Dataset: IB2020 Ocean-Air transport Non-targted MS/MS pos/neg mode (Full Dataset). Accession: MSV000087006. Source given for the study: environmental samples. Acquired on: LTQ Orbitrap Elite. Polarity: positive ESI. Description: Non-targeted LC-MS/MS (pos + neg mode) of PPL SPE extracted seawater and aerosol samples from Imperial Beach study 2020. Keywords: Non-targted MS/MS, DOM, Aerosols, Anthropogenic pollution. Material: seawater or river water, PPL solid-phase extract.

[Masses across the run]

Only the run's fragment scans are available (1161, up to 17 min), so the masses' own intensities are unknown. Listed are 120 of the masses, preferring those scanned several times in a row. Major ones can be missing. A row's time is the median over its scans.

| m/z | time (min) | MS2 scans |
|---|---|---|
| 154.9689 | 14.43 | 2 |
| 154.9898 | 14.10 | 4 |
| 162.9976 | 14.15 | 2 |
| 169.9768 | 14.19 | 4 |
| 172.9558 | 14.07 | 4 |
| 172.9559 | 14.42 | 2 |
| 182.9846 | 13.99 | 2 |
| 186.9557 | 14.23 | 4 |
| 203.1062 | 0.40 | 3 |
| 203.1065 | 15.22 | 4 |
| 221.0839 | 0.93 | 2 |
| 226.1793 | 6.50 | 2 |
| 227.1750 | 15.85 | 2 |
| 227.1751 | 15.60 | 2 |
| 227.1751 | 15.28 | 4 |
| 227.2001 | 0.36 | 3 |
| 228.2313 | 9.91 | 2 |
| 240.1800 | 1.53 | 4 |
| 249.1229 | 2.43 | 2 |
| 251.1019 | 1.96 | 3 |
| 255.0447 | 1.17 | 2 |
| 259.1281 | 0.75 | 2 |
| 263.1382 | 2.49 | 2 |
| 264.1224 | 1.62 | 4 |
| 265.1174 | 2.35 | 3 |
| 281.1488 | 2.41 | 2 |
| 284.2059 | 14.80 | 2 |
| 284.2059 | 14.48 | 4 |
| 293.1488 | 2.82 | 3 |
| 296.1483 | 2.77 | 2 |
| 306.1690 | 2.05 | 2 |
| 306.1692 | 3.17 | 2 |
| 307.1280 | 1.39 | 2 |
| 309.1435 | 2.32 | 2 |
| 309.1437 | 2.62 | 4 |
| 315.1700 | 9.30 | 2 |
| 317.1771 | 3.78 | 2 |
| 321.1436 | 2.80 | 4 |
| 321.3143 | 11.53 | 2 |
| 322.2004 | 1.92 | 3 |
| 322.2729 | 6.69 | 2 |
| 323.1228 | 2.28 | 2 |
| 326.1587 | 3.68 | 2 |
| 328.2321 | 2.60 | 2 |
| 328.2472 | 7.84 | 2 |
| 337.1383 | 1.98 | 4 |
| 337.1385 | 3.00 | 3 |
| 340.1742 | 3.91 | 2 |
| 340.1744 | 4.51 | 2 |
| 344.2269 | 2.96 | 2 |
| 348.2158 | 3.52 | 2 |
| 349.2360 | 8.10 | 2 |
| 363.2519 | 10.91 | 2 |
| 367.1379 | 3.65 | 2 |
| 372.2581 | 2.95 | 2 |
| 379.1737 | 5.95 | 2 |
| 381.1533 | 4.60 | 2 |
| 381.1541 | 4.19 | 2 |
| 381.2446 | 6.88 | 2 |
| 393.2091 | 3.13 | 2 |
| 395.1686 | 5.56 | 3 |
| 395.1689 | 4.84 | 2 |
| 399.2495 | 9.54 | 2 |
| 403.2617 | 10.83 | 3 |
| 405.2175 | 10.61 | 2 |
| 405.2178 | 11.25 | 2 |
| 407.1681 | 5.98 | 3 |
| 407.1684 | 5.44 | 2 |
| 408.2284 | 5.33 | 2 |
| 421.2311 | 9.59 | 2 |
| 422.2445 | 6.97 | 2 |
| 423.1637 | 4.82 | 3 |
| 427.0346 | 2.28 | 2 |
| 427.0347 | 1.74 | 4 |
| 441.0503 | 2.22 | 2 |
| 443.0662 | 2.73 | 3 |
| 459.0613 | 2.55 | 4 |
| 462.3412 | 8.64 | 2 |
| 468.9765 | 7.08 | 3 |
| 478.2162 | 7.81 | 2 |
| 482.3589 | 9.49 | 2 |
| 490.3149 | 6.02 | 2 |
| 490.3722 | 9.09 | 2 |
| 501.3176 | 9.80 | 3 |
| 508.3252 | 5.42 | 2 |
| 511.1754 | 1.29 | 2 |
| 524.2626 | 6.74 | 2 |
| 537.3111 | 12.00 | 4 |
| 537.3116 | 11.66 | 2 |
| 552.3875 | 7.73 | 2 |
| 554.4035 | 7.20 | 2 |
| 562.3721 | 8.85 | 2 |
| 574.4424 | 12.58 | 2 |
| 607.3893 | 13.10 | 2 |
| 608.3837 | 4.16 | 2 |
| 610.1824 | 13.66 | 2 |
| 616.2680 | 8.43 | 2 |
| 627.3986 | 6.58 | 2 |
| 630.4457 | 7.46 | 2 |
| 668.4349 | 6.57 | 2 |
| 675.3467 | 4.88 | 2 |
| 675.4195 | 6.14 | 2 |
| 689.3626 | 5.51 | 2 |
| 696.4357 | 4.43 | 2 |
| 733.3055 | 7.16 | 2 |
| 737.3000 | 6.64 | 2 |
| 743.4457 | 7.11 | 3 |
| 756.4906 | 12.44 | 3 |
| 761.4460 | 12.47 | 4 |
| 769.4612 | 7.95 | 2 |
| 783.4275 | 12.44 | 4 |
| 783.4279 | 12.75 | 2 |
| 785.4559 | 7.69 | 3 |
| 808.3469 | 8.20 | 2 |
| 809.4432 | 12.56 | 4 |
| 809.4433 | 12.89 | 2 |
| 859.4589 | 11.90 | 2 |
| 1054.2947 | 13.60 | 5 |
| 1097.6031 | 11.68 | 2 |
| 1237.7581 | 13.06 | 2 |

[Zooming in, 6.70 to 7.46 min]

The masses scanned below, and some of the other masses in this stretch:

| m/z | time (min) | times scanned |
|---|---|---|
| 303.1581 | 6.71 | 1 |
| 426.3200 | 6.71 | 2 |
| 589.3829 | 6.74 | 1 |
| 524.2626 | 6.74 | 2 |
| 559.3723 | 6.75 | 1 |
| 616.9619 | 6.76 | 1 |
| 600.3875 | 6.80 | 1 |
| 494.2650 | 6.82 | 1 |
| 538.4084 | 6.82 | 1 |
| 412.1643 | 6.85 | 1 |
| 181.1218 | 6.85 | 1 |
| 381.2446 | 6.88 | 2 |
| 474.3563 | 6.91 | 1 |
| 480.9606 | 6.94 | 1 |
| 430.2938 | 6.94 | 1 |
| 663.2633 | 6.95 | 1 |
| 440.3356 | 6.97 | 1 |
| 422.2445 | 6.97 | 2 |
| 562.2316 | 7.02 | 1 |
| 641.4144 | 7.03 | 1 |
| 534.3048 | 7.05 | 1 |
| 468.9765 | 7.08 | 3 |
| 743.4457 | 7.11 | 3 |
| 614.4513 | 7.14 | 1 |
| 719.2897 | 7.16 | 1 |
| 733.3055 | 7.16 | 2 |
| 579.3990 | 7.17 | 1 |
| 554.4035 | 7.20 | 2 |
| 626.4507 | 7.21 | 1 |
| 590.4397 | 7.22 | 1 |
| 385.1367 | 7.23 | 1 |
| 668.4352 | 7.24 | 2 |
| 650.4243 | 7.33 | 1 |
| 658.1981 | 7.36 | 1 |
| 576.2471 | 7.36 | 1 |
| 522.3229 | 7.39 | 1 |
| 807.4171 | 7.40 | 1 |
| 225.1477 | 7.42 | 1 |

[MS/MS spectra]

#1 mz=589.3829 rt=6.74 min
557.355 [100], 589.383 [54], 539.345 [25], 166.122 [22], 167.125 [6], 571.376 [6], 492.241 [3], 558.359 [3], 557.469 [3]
Formula candidates: C33H53N2O7+, score 0.92. If right, neutral C33H52N2O7, [M+H]+. If C33H53N2O7+: fragment formulas: 557.355 C32H49N2O6+, 539.345 C32H47N2O5+, 166.122 C10H16NO+. Precursor loses CH4O to 557.355.

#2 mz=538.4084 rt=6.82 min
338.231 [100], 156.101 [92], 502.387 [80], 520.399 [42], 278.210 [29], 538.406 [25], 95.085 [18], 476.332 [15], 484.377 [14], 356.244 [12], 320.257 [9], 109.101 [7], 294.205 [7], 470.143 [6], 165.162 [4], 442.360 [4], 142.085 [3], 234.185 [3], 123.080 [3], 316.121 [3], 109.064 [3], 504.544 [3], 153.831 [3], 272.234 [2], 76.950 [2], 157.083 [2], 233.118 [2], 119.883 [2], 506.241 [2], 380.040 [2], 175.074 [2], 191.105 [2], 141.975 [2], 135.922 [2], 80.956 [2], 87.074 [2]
Ion C31H56NO6+, likely [M+H]+ of C31H55NO6; structure open. Confidence 0.79.
Assigned peaks: 538.406: C31H56NO6+ (precursor); 502.387: C31H52NO4+ loss of 2 H2O; 484.377: C31H50NO3+ loss of 3 H2O; 338.231: C19H32NO4+; 320.257: C20H34NO2+; 294.205: C17H28NO3+; 278.210: C17H28NO2+; 165.162: C12H21+; 156.101: C8H14NO2+; 109.101: C8H13+; 95.085: C7H11+

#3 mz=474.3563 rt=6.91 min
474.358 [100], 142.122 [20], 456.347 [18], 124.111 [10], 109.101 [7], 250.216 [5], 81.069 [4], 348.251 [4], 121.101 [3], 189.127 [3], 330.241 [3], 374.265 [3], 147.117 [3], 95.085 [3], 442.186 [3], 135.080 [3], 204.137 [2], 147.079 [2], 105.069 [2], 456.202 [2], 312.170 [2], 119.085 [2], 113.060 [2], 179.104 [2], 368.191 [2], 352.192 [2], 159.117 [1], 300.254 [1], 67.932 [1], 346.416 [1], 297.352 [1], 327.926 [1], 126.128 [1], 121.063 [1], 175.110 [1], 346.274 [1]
Low-mass fragments fit 147.079 C10H11O+, 142.122 C8H16NO+, 135.080 C9H11O+, 124.111 C8H14N+, 121.101 C9H13+, 119.085 C9H11+, 113.060 C6H9O2+, 109.101 C8H13+, 105.069 C8H9+, 95.085 C7H11+, 81.069 C6H9+.

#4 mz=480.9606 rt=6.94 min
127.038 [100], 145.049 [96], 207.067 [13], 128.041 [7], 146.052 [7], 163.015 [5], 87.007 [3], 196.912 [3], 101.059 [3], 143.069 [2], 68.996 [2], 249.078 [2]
Low-mass fragments fit 145.049 C6H9O4+, 127.038 C6H7O3+.

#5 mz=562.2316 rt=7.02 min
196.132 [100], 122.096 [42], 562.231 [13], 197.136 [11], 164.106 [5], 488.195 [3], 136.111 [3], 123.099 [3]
Formula candidates: C34H32N3O5+, score 0.44. Low-mass fragments fit 164.106 C10H14NO+, 122.096 C8H12N+.

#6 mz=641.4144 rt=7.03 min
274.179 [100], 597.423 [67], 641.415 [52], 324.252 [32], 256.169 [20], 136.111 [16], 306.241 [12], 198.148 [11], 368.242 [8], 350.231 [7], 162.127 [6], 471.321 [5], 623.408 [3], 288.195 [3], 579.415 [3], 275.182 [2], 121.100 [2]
Best ion formula, uncertain: C37H57N2O7+. Confidence 0.88.
Assigned peaks: 641.415: C37H57N2O7+ (precursor); 597.423: C36H57N2O5+ loss of CO2; 350.231: C20H32NO4+; 324.252: C19H34NO3+; 306.241: C19H32NO2+; 274.179: C17H24NO2+; 256.169: C17H22NO+; 198.148: C11H20NO2+; 162.127: C11H16N+; 136.111: C9H14N+

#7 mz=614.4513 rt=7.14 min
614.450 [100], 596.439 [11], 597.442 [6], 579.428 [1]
Best ion formula, uncertain: C36H60N3O5+. Confidence 0.83.
Assigned peaks: 614.450: C36H60N3O5+ (precursor); 596.439: C36H58N3O4+ loss of H2O

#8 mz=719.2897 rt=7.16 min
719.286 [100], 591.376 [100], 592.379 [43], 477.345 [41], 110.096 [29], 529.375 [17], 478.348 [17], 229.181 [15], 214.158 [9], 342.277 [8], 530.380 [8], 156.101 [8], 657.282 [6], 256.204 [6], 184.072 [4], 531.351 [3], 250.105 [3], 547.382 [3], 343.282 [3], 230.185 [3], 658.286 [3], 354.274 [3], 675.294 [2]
Low-mass fragments fit 156.101 C8H14NO2+, 110.096 C7H12N+.

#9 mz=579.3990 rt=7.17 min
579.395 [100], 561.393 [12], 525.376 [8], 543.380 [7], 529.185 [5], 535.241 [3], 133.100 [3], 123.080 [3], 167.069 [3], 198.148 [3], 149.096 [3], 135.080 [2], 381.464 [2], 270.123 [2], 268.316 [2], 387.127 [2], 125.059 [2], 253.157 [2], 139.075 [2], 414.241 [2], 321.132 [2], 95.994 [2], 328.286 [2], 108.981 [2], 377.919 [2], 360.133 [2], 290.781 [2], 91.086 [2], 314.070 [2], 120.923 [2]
Low-mass fragments fit 135.080 C9H11O+, 133.100 C10H13+, 125.059 C7H9O2+, 123.080 C8H11O+, 91.086 C3H11N2O+.

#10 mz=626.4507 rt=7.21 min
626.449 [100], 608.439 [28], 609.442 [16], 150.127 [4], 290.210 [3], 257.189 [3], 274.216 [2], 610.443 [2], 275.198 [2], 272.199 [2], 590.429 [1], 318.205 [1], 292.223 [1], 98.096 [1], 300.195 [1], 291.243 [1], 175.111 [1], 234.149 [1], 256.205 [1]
Best ion formula, uncertain: C37H60N3O5+. Confidence 0.69.
Assigned peaks: 626.449: C37H60N3O5+ (precursor); 608.439: C37H58N3O4+ loss of H2O; 590.429: C37H56N3O3+ loss of 2 H2O; 318.205: C19H28NO3+; 290.210: C18H28NO2+; 275.198: C18H27O2+; 274.216: C18H28NO+; 272.199: C18H26NO+; 257.189: C18H25O+; 150.127: C10H16N+

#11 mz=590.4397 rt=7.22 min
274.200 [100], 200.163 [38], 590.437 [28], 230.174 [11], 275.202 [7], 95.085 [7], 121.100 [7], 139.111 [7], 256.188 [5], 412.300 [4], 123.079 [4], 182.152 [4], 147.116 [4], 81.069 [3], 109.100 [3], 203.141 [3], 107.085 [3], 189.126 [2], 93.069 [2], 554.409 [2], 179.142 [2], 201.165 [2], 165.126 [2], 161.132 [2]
Best ion formula, uncertain: C35H60NO6+. Confidence 0.84.
Assigned peaks: 590.437: C35H60NO6+ (precursor); 274.200: C14H28NO4+; 230.174: C12H24NO3+; 200.163: C11H22NO2+; 139.111: C9H15O+; 123.079: C8H11O+; 121.100: C9H13+; 95.085: C7H11+

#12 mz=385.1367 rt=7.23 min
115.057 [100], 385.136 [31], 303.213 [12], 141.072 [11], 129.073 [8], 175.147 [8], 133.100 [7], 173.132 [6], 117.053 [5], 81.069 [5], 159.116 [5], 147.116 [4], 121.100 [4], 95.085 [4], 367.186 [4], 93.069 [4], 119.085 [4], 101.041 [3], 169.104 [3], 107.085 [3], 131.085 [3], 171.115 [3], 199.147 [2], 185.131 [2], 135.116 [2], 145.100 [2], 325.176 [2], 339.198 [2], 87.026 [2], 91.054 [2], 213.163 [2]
Low-mass fragments fit 173.132 C13H17+, 133.100 C10H13+.

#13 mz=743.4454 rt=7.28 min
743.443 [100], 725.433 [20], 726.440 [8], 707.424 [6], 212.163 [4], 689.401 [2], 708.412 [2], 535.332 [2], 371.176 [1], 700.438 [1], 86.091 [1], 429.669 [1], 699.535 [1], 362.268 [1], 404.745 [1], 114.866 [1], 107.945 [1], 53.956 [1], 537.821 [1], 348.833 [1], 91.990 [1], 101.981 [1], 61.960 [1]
Best ion formula, uncertain: C41H63N2O10+. Confidence 0.60.
Assigned peaks: 743.443: C41H63N2O10+ (precursor); 726.440: C41H62N2O9+•; 725.433: C41H61N2O9+ loss of H2O; 707.424: C41H59N2O8+ loss of 2 H2O; 700.438: C40H62NO9+ loss of HNCO; 362.268: C22H36NO3+; 212.163: C12H22NO2+; 101.981: C2NO4+

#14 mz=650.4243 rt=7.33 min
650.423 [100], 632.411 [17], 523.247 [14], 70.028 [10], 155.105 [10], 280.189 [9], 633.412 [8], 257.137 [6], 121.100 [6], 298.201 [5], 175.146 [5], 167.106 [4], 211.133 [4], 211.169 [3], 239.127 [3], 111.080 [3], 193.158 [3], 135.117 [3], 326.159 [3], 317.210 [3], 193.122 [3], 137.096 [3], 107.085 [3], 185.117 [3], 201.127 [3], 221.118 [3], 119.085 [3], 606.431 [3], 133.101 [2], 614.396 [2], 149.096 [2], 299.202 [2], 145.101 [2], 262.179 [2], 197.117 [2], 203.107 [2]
Best ion formula, uncertain: C36H60NO9+. Confidence 0.61.
Assigned peaks: 650.423: C36H60NO9+ (precursor); 632.411: C36H58NO8+ loss of H2O; 606.431: C35H60NO7+ loss of CO2; 317.210: C20H29O3+; 280.189: C16H26NO3+; 262.179: C16H24NO2+; 257.137: C13H21O5+; 239.127: C13H19O4+; 221.118: C16H15N+•; 201.127: C14H17O+; 197.117: C11H17O3+; 193.158: C13H21O+; 185.117: C10H17O3+; 175.146: C13H19+; 167.106: C10H15O2+; 155.105: C9H15O2+; 145.101: C11H13+; 137.096: C9H13O+; 135.117: C10H15+; 133.101: C10H13+; 121.100: C9H13+; 119.085: C9H11+; 111.080: C7H11O+; 107.085: C8H11+; 70.028: C3H4NO+

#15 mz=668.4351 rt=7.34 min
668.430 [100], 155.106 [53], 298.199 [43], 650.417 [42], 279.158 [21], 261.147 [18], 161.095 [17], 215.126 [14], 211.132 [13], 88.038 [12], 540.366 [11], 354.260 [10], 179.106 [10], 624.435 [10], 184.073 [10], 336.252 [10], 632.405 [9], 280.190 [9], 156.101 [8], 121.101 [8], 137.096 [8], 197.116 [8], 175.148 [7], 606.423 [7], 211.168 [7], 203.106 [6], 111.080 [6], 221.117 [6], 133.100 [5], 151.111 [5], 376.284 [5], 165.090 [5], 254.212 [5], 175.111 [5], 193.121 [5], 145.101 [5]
Best ion formula, uncertain: C36H62NO10+. Confidence 0.82.
Assigned peaks: 668.430: C36H62NO10+ (precursor); 540.366: C33H50NO5+; 336.252: C20H34NO3+; 298.199: C16H28NO4+; 279.158: C16H23O4+; 261.147: C16H21O3+; 215.126: C11H19O4+; 211.168: C13H23O2+; 211.132: C12H19O3+; 203.106: C13H15O2+; 197.116: C11H17O3+; 193.121: C12H17O2+; 179.106: C11H15O2+; 175.148: C13H19+; 175.111: C12H15O+; 165.090: C10H13O2+; 161.095: C11H13O+; 156.101: C8H14NO2+; 155.106: C9H15O2+; 151.111: C10H15O+; 145.101: C11H13+; 137.096: C9H13O+; 133.100: C10H13+; 121.101: C9H13+; 111.080: C7H11O+; 88.038: C3H6NO2+

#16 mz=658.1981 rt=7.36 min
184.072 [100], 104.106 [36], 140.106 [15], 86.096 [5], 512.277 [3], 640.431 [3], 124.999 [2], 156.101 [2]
Low-mass fragments fit 140.106 C8H14NO+, 104.106 C5H14NO+, 86.096 C5H12N+.

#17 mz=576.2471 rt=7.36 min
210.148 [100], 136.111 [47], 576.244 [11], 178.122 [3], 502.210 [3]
Formula candidates: C22H42NO16+, score 0.39; C35H34N3O5+, score 0.08. Low-mass fragments fit 136.111 C9H14N+.

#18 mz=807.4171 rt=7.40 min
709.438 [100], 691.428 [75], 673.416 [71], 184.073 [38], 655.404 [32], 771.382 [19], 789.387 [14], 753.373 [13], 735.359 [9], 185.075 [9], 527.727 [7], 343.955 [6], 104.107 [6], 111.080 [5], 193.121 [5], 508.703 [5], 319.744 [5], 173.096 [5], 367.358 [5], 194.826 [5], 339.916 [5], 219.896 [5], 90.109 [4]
Precursor loses H3PO4 to 709.438. Low-mass fragments fit 111.080 C7H11O+, 104.107 C5H14NO+.

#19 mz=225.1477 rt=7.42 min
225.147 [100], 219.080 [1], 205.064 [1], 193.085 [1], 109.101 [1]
Best ion formula, uncertain: C13H21O3+.

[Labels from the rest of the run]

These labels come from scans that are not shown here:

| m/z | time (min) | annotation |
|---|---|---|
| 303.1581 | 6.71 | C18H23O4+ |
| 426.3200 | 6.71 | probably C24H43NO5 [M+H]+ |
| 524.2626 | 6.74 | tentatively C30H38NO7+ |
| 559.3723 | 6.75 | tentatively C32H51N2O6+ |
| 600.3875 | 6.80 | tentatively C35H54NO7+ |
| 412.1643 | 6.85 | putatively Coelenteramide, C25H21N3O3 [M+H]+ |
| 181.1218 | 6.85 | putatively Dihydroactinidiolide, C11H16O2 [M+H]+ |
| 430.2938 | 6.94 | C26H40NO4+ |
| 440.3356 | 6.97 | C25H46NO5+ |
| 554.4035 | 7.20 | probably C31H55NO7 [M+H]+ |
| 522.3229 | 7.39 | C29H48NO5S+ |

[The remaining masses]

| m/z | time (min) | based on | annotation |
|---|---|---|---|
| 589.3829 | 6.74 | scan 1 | unknown |
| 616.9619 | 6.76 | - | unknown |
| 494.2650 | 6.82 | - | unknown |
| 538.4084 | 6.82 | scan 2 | probably C31H55NO6 [M+H]+ |
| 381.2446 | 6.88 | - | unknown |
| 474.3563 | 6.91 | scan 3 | unknown |
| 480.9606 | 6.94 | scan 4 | unknown |
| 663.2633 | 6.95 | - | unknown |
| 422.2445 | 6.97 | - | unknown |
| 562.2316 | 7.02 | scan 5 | unknown |
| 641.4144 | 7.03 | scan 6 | tentatively C37H57N2O7+ |
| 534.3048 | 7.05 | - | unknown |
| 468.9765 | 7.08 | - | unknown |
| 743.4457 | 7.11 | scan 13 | tentatively C41H63N2O10+ |
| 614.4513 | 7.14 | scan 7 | tentatively C36H60N3O5+ |
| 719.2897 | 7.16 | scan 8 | unknown |
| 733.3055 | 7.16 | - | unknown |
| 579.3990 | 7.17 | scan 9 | unknown |
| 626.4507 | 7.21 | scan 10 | tentatively C37H60N3O5+ |
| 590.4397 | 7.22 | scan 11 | tentatively C35H60NO6+ |
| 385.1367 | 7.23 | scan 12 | unknown |
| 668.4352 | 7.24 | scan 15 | tentatively C36H62NO10+ |
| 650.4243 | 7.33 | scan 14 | tentatively C36H60NO9+ |
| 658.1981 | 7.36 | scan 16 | unknown |
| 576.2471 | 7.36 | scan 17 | unknown |
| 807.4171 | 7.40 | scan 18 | unknown |
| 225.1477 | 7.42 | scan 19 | tentatively C13H21O3+ |